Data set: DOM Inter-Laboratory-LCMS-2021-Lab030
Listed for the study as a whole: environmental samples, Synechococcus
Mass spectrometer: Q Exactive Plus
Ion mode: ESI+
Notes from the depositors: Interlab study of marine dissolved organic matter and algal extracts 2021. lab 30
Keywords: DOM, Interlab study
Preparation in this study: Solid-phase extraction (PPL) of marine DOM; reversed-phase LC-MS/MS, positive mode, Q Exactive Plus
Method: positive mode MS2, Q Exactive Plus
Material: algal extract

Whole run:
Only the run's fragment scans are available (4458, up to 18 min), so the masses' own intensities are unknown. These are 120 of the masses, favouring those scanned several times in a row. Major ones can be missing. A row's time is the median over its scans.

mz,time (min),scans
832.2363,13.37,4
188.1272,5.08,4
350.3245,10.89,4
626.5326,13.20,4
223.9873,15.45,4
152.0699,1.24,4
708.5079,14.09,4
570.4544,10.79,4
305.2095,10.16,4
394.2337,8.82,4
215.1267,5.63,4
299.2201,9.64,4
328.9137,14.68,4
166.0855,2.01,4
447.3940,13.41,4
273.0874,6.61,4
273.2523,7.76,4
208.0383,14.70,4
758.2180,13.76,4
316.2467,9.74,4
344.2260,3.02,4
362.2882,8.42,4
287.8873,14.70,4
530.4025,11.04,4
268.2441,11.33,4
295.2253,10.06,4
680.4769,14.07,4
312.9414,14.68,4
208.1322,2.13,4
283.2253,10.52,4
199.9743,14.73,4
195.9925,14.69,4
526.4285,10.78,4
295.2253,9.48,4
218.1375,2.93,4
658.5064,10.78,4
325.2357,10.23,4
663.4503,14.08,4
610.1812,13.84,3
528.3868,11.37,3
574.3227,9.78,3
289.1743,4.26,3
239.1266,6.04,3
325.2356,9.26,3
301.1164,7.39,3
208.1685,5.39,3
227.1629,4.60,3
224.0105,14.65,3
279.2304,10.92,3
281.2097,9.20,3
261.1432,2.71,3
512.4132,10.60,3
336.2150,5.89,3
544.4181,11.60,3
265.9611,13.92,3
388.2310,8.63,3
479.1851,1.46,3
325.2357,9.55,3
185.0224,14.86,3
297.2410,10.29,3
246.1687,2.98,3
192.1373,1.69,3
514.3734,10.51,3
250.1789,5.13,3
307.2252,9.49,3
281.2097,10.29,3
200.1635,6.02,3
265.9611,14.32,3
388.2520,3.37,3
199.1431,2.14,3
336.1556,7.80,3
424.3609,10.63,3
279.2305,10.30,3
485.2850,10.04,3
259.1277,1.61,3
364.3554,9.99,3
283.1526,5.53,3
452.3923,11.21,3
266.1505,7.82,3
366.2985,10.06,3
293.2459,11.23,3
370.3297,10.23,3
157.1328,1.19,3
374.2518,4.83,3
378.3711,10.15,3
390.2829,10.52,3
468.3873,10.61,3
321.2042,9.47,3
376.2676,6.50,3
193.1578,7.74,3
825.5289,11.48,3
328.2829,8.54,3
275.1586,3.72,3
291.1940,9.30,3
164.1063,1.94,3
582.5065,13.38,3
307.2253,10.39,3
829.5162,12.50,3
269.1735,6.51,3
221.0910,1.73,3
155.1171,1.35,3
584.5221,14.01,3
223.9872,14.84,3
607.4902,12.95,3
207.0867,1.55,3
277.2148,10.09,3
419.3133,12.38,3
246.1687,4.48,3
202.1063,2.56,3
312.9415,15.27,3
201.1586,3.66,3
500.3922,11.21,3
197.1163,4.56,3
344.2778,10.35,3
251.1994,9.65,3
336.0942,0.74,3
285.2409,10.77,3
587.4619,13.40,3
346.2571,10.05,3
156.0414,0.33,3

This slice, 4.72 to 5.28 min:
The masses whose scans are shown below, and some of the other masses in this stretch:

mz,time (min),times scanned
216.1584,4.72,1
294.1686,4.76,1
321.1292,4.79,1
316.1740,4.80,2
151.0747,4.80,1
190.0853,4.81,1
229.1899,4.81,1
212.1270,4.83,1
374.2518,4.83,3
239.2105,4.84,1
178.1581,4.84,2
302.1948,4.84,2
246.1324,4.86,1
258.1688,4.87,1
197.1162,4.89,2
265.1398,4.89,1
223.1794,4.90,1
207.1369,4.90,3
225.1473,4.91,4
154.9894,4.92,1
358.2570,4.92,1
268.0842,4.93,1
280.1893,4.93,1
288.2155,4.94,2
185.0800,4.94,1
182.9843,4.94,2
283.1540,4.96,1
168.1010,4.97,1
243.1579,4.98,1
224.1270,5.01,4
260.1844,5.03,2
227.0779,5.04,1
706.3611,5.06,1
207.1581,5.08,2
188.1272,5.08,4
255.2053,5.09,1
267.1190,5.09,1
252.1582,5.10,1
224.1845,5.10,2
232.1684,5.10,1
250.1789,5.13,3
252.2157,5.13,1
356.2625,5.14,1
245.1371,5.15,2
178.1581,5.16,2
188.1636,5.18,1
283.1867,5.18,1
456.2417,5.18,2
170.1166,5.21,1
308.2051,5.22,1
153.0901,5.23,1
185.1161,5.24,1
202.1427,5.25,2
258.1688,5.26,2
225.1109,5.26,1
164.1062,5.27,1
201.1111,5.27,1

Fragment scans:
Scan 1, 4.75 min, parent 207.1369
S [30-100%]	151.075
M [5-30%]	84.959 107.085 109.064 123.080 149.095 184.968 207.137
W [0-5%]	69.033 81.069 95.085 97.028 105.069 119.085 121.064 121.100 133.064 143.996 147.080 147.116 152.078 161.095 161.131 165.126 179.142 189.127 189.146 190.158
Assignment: The ion is C13H19O2+.
Assigned peaks: 207.137 = C13H19O2+ (precursor); 189.127 = C13H17O+; 179.142 = C12H19O+; 165.126 = C11H17O+; 151.075 = C9H11O2+; 149.095 = C10H13O+; 147.116 = C11H15+; 147.080 = C10H11O+; 123.080 = C8H11O+; 109.064 = C7H9O+; 107.085 = C8H11+; 105.069 = C8H9+

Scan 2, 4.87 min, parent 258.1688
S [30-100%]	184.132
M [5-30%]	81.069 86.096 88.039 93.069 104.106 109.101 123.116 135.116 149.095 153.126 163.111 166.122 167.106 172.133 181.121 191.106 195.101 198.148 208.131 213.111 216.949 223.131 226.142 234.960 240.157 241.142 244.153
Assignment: Likely formula C13H23NO4 ([M+H]+, ion C13H24NO4+).
Assigned peaks: 244.153 = C12H22NO4+; 241.142 = C13H21O4+; 240.157 = C13H22NO3+; 226.142 = C12H20NO3+; 223.131 = C13H19O3+; 213.111 = C11H17O4+; 208.131 = C12H18NO2+; 198.148 = C11H20NO2+; 195.101 = C11H15O3+; 191.106 = C12H15O2+; 184.132 = C10H18NO2+; 181.121 = C11H17O2+; 172.133 = C9H18NO2+; 167.106 = C10H15O2+; 166.122 = C10H16NO+; 163.111 = C11H15O+; 153.126 = C10H17O+; 149.095 = C10H13O+; 135.116 = C10H15+; 123.116 = C9H15+; 109.101 = C8H13+; 104.106 = C5H14NO+; 93.069 = C7H9+; 88.039 = C3H6NO2+; 86.096 = C5H12N+; 81.069 = C6H9+

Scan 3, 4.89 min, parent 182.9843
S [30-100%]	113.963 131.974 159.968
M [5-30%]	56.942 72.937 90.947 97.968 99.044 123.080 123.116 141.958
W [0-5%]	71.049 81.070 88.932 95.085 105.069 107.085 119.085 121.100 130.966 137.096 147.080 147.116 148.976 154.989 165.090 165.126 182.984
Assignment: Probably not a sample metabolite as such: iron adduct ion, FeC5H7N2O2+.

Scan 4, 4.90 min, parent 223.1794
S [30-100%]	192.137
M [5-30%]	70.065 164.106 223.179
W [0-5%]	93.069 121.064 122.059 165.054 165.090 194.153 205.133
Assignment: Likely formula C13H22N2O ([M+H]+, ion C13H23N2O+).
Assigned peaks: 223.179 = C13H23N2O+ (precursor); 192.137 = C12H18NO+; 164.106 = C10H14NO+; 70.065 = C4H8N+

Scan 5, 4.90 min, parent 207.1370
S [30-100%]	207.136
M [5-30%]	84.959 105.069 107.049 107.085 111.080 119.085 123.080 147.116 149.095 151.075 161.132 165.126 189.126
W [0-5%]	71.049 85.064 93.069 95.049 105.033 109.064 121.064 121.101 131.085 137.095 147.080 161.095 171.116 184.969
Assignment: The ion is C13H19O2+.
Assigned peaks: 207.136 = C13H19O2+ (precursor); 189.126 = C13H17O+; 171.116 = C13H15+; 165.126 = C11H17O+; 161.132 = C12H17+; 161.095 = C11H13O+; 151.075 = C9H11O2+; 149.095 = C10H13O+; 147.116 = C11H15+; 147.080 = C10H11O+; 137.095 = C9H13O+; 131.085 = C10H11+; 123.080 = C8H11O+; 121.101 = C9H13+; 121.064 = C8H9O+; 119.085 = C9H11+; 111.080 = C7H11O+; 109.064 = C7H9O+; 107.085 = C8H11+; 107.049 = C7H7O+; 105.069 = C8H9+; 105.033 = C7H5O+; 95.049 = C6H7O+; 93.069 = C7H9+; 85.064 = C5H9O+; 71.049 = C4H7O+

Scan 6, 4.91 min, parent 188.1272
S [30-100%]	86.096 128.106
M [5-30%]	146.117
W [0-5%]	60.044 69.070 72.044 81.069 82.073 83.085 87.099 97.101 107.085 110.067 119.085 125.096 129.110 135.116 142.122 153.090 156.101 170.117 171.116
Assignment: Likely formula C9H17NO3 ([M+H]+, ion C9H18NO3+). Class: Carboxylic acids and derivatives.
Assigned peaks: 156.101 = C8H14NO2+; 146.117 = C7H16NO2+; 128.106 = C7H14NO+; 86.096 = C5H12N+; 69.070 = C5H9+

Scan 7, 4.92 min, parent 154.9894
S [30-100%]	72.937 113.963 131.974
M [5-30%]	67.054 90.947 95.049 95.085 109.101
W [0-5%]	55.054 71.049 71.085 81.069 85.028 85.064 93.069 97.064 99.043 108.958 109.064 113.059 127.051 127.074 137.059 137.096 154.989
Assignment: Reads as inorganic or metal-containing ion.

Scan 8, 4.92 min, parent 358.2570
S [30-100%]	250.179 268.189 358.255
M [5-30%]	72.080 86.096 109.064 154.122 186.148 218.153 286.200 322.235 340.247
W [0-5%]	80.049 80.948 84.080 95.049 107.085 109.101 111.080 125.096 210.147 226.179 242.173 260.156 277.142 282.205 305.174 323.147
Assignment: Best ion formula, uncertain: C19H36NO5+.
Assigned peaks: 358.255 = C19H36NO5+ (precursor); 340.247 = C19H34NO4+; 322.235 = C19H32NO3+; 286.200 = C15H28NO4+; 282.205 = C16H28NO3+; 268.189 = C15H26NO3+; 242.173 = C13H24NO3+; 210.147 = C12H20NO2+; 186.148 = C10H20NO2+; 154.122 = C9H16NO+; 125.096 = C8H13O+; 111.080 = C7H11O+; 109.101 = C8H13+; 109.064 = C7H9O+; 86.096 = C5H12N+; 72.080 = C4H10N+

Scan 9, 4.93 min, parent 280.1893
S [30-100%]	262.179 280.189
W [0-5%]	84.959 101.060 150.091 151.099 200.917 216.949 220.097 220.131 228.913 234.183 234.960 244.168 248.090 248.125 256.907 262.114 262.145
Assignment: Likely formula C16H25NO3 ([M+H]+, ion C16H26NO3+).
Assigned peaks: 280.189 = C16H26NO3+ (precursor); 262.179 = C16H24NO2+; 234.183 = C15H24NO+; 220.131 = C13H18NO2+

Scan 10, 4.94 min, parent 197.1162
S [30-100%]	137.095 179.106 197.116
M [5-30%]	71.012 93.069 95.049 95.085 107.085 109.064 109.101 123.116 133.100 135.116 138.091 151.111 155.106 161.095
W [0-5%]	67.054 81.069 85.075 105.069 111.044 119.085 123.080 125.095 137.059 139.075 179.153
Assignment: Likely formula C11H16O3 ([M+H]+, ion C11H17O3+).
Assigned peaks: 197.116 = C11H17O3+ (precursor); 179.106 = C11H15O2+; 161.095 = C11H13O+; 155.106 = C9H15O2+; 151.111 = C10H15O+; 137.095 = C9H13O+; 137.059 = C8H9O2+; 135.116 = C10H15+; 133.100 = C10H13+; 123.116 = C9H15+; 123.080 = C8H11O+; 109.101 = C8H13+; 109.064 = C7H9O+; 107.085 = C8H11+; 95.085 = C7H11+; 95.049 = C6H7O+; 93.069 = C7H9+; 81.069 = C6H9+; 71.012 = C3H3O2+
Candidates for C11H16O3 [M+H]+, with the chance of each: Loliolide, CC1(C)CC(O)CC2(C)OC(=O)C=C12, p=0.28; not listed, p=0.72

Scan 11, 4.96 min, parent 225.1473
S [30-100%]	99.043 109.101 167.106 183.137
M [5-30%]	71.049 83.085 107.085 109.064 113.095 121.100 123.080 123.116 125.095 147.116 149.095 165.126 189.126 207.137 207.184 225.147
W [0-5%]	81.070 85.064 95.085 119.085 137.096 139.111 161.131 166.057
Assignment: The ion is C13H21O3+.
Assigned peaks: 225.147 = C13H21O3+ (precursor); 207.137 = C13H19O2+; 189.126 = C13H17O+; 183.137 = C11H19O2+; 167.106 = C10H15O2+; 165.126 = C11H17O+; 149.095 = C10H13O+; 147.116 = C11H15+; 139.111 = C9H15O+; 125.095 = C8H13O+; 123.116 = C9H15+; 123.080 = C8H11O+; 121.100 = C9H13+; 113.095 = C7H13O+; 109.101 = C8H13+; 109.064 = C7H9O+; 107.085 = C8H11+; 99.043 = C5H7O2+; 95.085 = C7H11+; 83.085 = C6H11+; 71.049 = C4H7O+

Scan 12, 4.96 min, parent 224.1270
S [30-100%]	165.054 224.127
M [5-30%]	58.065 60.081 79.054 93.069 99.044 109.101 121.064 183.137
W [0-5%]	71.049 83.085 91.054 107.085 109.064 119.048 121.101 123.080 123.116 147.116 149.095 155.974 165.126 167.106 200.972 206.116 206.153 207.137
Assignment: The ion is C12H18NO3+.
Assigned peaks: 224.127 = C12H18NO3+ (precursor); 206.116 = C12H16NO2+; 167.106 = C10H15O2+; 165.126 = C11H17O+; 165.054 = C9H9O3+; 149.095 = C10H13O+; 123.080 = C8H11O+; 121.101 = C9H13+; 121.064 = C8H9O+; 119.048 = C8H7O+; 109.101 = C8H13+; 109.064 = C7H9O+; 107.085 = C8H11+; 99.044 = C5H7O2+; 93.069 = C7H9+; 91.054 = C7H7+; 79.054 = C6H7+; 71.049 = C4H7O+; 60.081 = C3H10N+; 58.065 = C3H8N+

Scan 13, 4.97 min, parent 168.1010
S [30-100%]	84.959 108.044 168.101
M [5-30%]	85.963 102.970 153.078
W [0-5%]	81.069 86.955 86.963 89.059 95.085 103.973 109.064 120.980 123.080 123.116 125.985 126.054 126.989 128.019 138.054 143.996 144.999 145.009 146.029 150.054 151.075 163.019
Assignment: Likely formula C9H13NO2 ([M+H]+, ion C9H14NO2+).

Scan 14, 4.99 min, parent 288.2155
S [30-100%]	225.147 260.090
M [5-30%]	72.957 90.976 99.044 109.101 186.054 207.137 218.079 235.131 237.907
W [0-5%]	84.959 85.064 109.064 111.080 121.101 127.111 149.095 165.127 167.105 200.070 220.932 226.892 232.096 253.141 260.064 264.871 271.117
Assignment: Likely formula C15H26O4 ([M+NH4]+, ion C15H30NO4+).

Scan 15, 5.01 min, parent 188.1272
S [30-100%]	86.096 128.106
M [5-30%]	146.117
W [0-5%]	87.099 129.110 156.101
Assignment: The ion is C9H18NO3+.
Assigned peaks: 146.117 = C7H16NO2+; 128.106 = C7H14NO+; 86.096 = C5H12N+

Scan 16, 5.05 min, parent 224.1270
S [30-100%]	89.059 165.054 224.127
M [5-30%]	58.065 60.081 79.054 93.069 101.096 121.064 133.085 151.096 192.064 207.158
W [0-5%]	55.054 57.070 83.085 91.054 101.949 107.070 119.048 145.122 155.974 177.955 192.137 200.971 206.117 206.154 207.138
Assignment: The ion is C12H18NO3+.
Assigned peaks: 224.127 = C12H18NO3+ (precursor); 165.054 = C9H9O3+; 121.064 = C8H9O+; 119.048 = C8H7O+; 101.096 = C6H13O+; 93.069 = C7H9+; 91.054 = C7H7+; 79.054 = C6H7+; 60.081 = C3H10N+; 58.065 = C3H8N+; 57.070 = C4H9+; 55.054 = C4H7+

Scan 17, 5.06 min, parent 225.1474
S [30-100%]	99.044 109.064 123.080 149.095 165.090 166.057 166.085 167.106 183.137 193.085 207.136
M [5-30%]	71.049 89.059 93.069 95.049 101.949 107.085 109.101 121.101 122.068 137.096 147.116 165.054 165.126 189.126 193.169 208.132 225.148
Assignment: Likely formula C13H20O3 ([M+H]+, ion C13H21O3+).
Assigned peaks: 225.148 = C13H21O3+ (precursor); 207.136 = C13H19O2+; 189.126 = C13H17O+; 183.137 = C11H19O2+; 167.106 = C10H15O2+; 165.126 = C11H17O+; 165.090 = C10H13O2+; 149.095 = C10H13O+; 147.116 = C11H15+; 137.096 = C9H13O+; 123.080 = C8H11O+; 121.101 = C9H13+; 109.101 = C8H13+; 109.064 = C7H9O+; 107.085 = C8H11+; 99.044 = C5H7O2+; 95.049 = C6H7O+; 93.069 = C7H9+; 71.049 = C4H7O+

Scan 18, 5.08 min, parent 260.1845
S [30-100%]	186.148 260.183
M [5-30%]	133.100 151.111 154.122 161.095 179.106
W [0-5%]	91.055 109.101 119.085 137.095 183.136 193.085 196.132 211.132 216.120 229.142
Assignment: The ion is C13H26NO4+.
Assigned peaks: 260.183 = C13H26NO4+ (precursor); 186.148 = C10H20NO2+; 179.106 = C11H15O2+; 161.095 = C11H13O+; 154.122 = C9H16NO+; 151.111 = C10H15O+; 133.100 = C10H13+; 109.101 = C8H13+

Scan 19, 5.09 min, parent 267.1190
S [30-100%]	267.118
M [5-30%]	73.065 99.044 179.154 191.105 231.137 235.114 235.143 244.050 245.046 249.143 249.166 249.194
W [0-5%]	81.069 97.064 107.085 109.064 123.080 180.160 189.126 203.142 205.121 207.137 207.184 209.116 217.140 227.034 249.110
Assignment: Best ion formula, uncertain: C12H20NaO5+. Another ion of the same compound would help confirm this.

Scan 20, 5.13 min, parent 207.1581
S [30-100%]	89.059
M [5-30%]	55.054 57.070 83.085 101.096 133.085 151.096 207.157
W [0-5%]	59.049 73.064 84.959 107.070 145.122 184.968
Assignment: The ion is C10H23O4+.
Assigned peaks: 207.157 = C10H23O4+ (precursor); 151.096 = C6H15O4+; 133.085 = C6H13O3+; 101.096 = C6H13O+; 89.059 = C4H9O2+; 83.085 = C6H11+; 57.070 = C4H9+; 55.054 = C4H7+

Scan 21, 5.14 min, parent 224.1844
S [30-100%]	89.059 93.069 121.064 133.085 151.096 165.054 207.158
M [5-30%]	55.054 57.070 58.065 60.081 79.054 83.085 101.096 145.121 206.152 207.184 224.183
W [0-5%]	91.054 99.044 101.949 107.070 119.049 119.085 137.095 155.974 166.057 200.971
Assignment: Triethylene glycol monobutyl ether, CCCCOCCOCCOCCO; C10H22O4, [M+NH4]+. No standard was run.
Assigned peaks: 224.183 = C10H26NO4+ (precursor); 207.158 = C10H23O4+; 151.096 = C6H15O4+; 145.121 = C8H17O2+; 101.096 = C6H13O+; 99.044 = C5H7O2+; 93.069 = C7H9+; 91.054 = C7H7+; 89.059 = C4H9O2+; 83.085 = C6H11+; 79.054 = C6H7+; 57.070 = C4H9+; 55.054 = C4H7+
Candidates for C10H22O4 [M+NH4]+, with the chance of each: Triethylene glycol monobutyl ether, CCCCOCCOCCOCCO, p=0.95; not listed, p=0.05

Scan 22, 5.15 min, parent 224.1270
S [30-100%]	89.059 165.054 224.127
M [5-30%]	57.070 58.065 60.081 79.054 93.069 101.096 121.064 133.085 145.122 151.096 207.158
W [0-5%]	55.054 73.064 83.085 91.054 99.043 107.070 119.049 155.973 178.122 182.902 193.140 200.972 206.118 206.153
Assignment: The ion is C12H18NO3+.
Assigned peaks: 224.127 = C12H18NO3+ (precursor); 165.054 = C9H9O3+; 121.064 = C8H9O+; 101.096 = C6H13O+; 93.069 = C7H9+; 83.085 = C6H11+; 79.054 = C6H7+; 60.081 = C3H10N+; 58.065 = C3H8N+; 57.070 = C4H9+; 55.054 = C4H7+

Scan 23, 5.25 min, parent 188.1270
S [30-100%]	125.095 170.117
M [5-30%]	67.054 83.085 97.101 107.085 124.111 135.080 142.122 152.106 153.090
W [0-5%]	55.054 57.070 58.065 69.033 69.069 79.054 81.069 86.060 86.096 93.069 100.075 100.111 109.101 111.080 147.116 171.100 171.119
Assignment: Likely formula C9H17NO3 ([M+H]+, ion C9H18NO3+). Class: Fatty Acyls.
Assigned peaks: 170.117 = C9H16NO2+; 153.090 = C9H13O2+; 152.106 = C9H14NO+; 142.122 = C8H16NO+; 135.080 = C9H11O+; 125.095 = C8H13O+; 124.111 = C8H14N+; 111.080 = C7H11O+; 107.085 = C8H11+; 97.101 = C7H13+; 93.069 = C7H9+; 83.085 = C6H11+; 79.054 = C6H7+; 67.054 = C5H7+; 55.054 = C4H7+
Candidates for C9H17NO3 [M+H]+, with the chance of each: 9-amino-9-oxononanoic acid, NC(=O)CCCCCCCC(=O)O, p=0.33; 8-amino-7-oxononanoic acid, CC(N)C(=O)CCCCCC(=O)O, p=0.07; 8-amino-2-methyl-8-oxooctanoic acid, CC(CCCCCC(N)=O)C(=O)O, p=0.05; not listed, p=0.55

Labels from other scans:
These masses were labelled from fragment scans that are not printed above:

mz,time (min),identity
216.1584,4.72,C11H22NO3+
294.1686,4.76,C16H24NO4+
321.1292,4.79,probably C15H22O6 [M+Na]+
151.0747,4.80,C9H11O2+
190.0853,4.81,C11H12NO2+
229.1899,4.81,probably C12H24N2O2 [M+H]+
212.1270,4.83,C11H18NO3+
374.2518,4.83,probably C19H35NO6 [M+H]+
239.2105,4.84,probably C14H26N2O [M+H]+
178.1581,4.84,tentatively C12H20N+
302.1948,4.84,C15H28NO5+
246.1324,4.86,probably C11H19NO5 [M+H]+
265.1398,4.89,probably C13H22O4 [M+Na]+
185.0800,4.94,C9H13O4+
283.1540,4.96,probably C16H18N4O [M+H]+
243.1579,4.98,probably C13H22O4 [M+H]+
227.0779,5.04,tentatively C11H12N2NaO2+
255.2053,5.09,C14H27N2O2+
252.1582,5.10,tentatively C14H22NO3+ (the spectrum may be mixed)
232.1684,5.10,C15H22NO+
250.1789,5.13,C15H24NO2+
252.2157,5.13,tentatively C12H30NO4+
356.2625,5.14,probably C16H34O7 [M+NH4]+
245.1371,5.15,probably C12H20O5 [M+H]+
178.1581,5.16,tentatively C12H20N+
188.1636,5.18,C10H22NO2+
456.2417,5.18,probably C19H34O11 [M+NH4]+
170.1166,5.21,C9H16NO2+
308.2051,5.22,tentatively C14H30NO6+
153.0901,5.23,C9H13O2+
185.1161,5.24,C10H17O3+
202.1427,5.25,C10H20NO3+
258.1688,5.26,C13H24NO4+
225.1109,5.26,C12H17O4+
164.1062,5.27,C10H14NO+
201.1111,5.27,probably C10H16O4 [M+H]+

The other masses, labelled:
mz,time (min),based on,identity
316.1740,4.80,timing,probably [M+NH4]+ of the molecule that gives 321.1292 (C15H22O6)
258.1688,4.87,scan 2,probably C13H23NO4 [M+H]+
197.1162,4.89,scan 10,probably C11H16O3 [M+H]+
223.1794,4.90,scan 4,probably C13H22N2O [M+H]+
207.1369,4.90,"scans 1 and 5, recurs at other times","C13H19O2+ (perhaps background, or a peak's tail)"
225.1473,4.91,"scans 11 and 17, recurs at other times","probably C13H20O3 [M+H]+ (perhaps background, or a peak's tail)"
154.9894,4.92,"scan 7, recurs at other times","probably an inorganic or metal-containing ion (perhaps background, or a peak's tail)"
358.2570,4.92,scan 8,tentatively C19H36NO5+
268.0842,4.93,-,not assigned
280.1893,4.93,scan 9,probably C16H25NO3 [M+H]+
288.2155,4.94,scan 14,probably C15H26O4 [M+NH4]+
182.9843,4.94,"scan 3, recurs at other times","probably an iron adduct ion (perhaps background, or a peak's tail)"
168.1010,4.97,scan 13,probably C9H13NO2 [M+H]+
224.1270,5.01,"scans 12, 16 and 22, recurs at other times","C12H18NO3+ (perhaps background, or a peak's tail)"
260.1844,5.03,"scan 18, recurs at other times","C13H26NO4+ (perhaps background, or a peak's tail)"
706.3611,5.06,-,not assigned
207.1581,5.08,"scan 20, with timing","probably [M+H]+ of the molecule that gives 224.1845 (Triethylene glycol monobutyl ether), usually a lab contaminant"
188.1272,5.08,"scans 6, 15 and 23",probably C9H17NO3 [M+H]+
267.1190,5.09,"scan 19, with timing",probably [M+Na]+ of the molecule that gives 245.1371 (C12H20O5)
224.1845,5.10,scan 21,"Triethylene glycol monobutyl ether, C10H22O4 [M+NH4]+, usually a lab contaminant"
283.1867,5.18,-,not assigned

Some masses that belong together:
- At 4.79 min, 2 masses probably come from one molecule, C15H22O6: 321.1292 [M+Na]+ and 316.1740 [M+NH4]+.
- At 5.10 min, 2 masses probably come from one molecule, Triethylene glycol monobutyl ether (C10H22O4), usually a lab contaminant: 224.1845 [M+NH4]+ and 207.1581 [M+H]+.
- At 5.15 min, 2 masses probably come from one molecule, C12H20O5: 245.1371 [M+H]+ and 267.1190 [M+Na]+.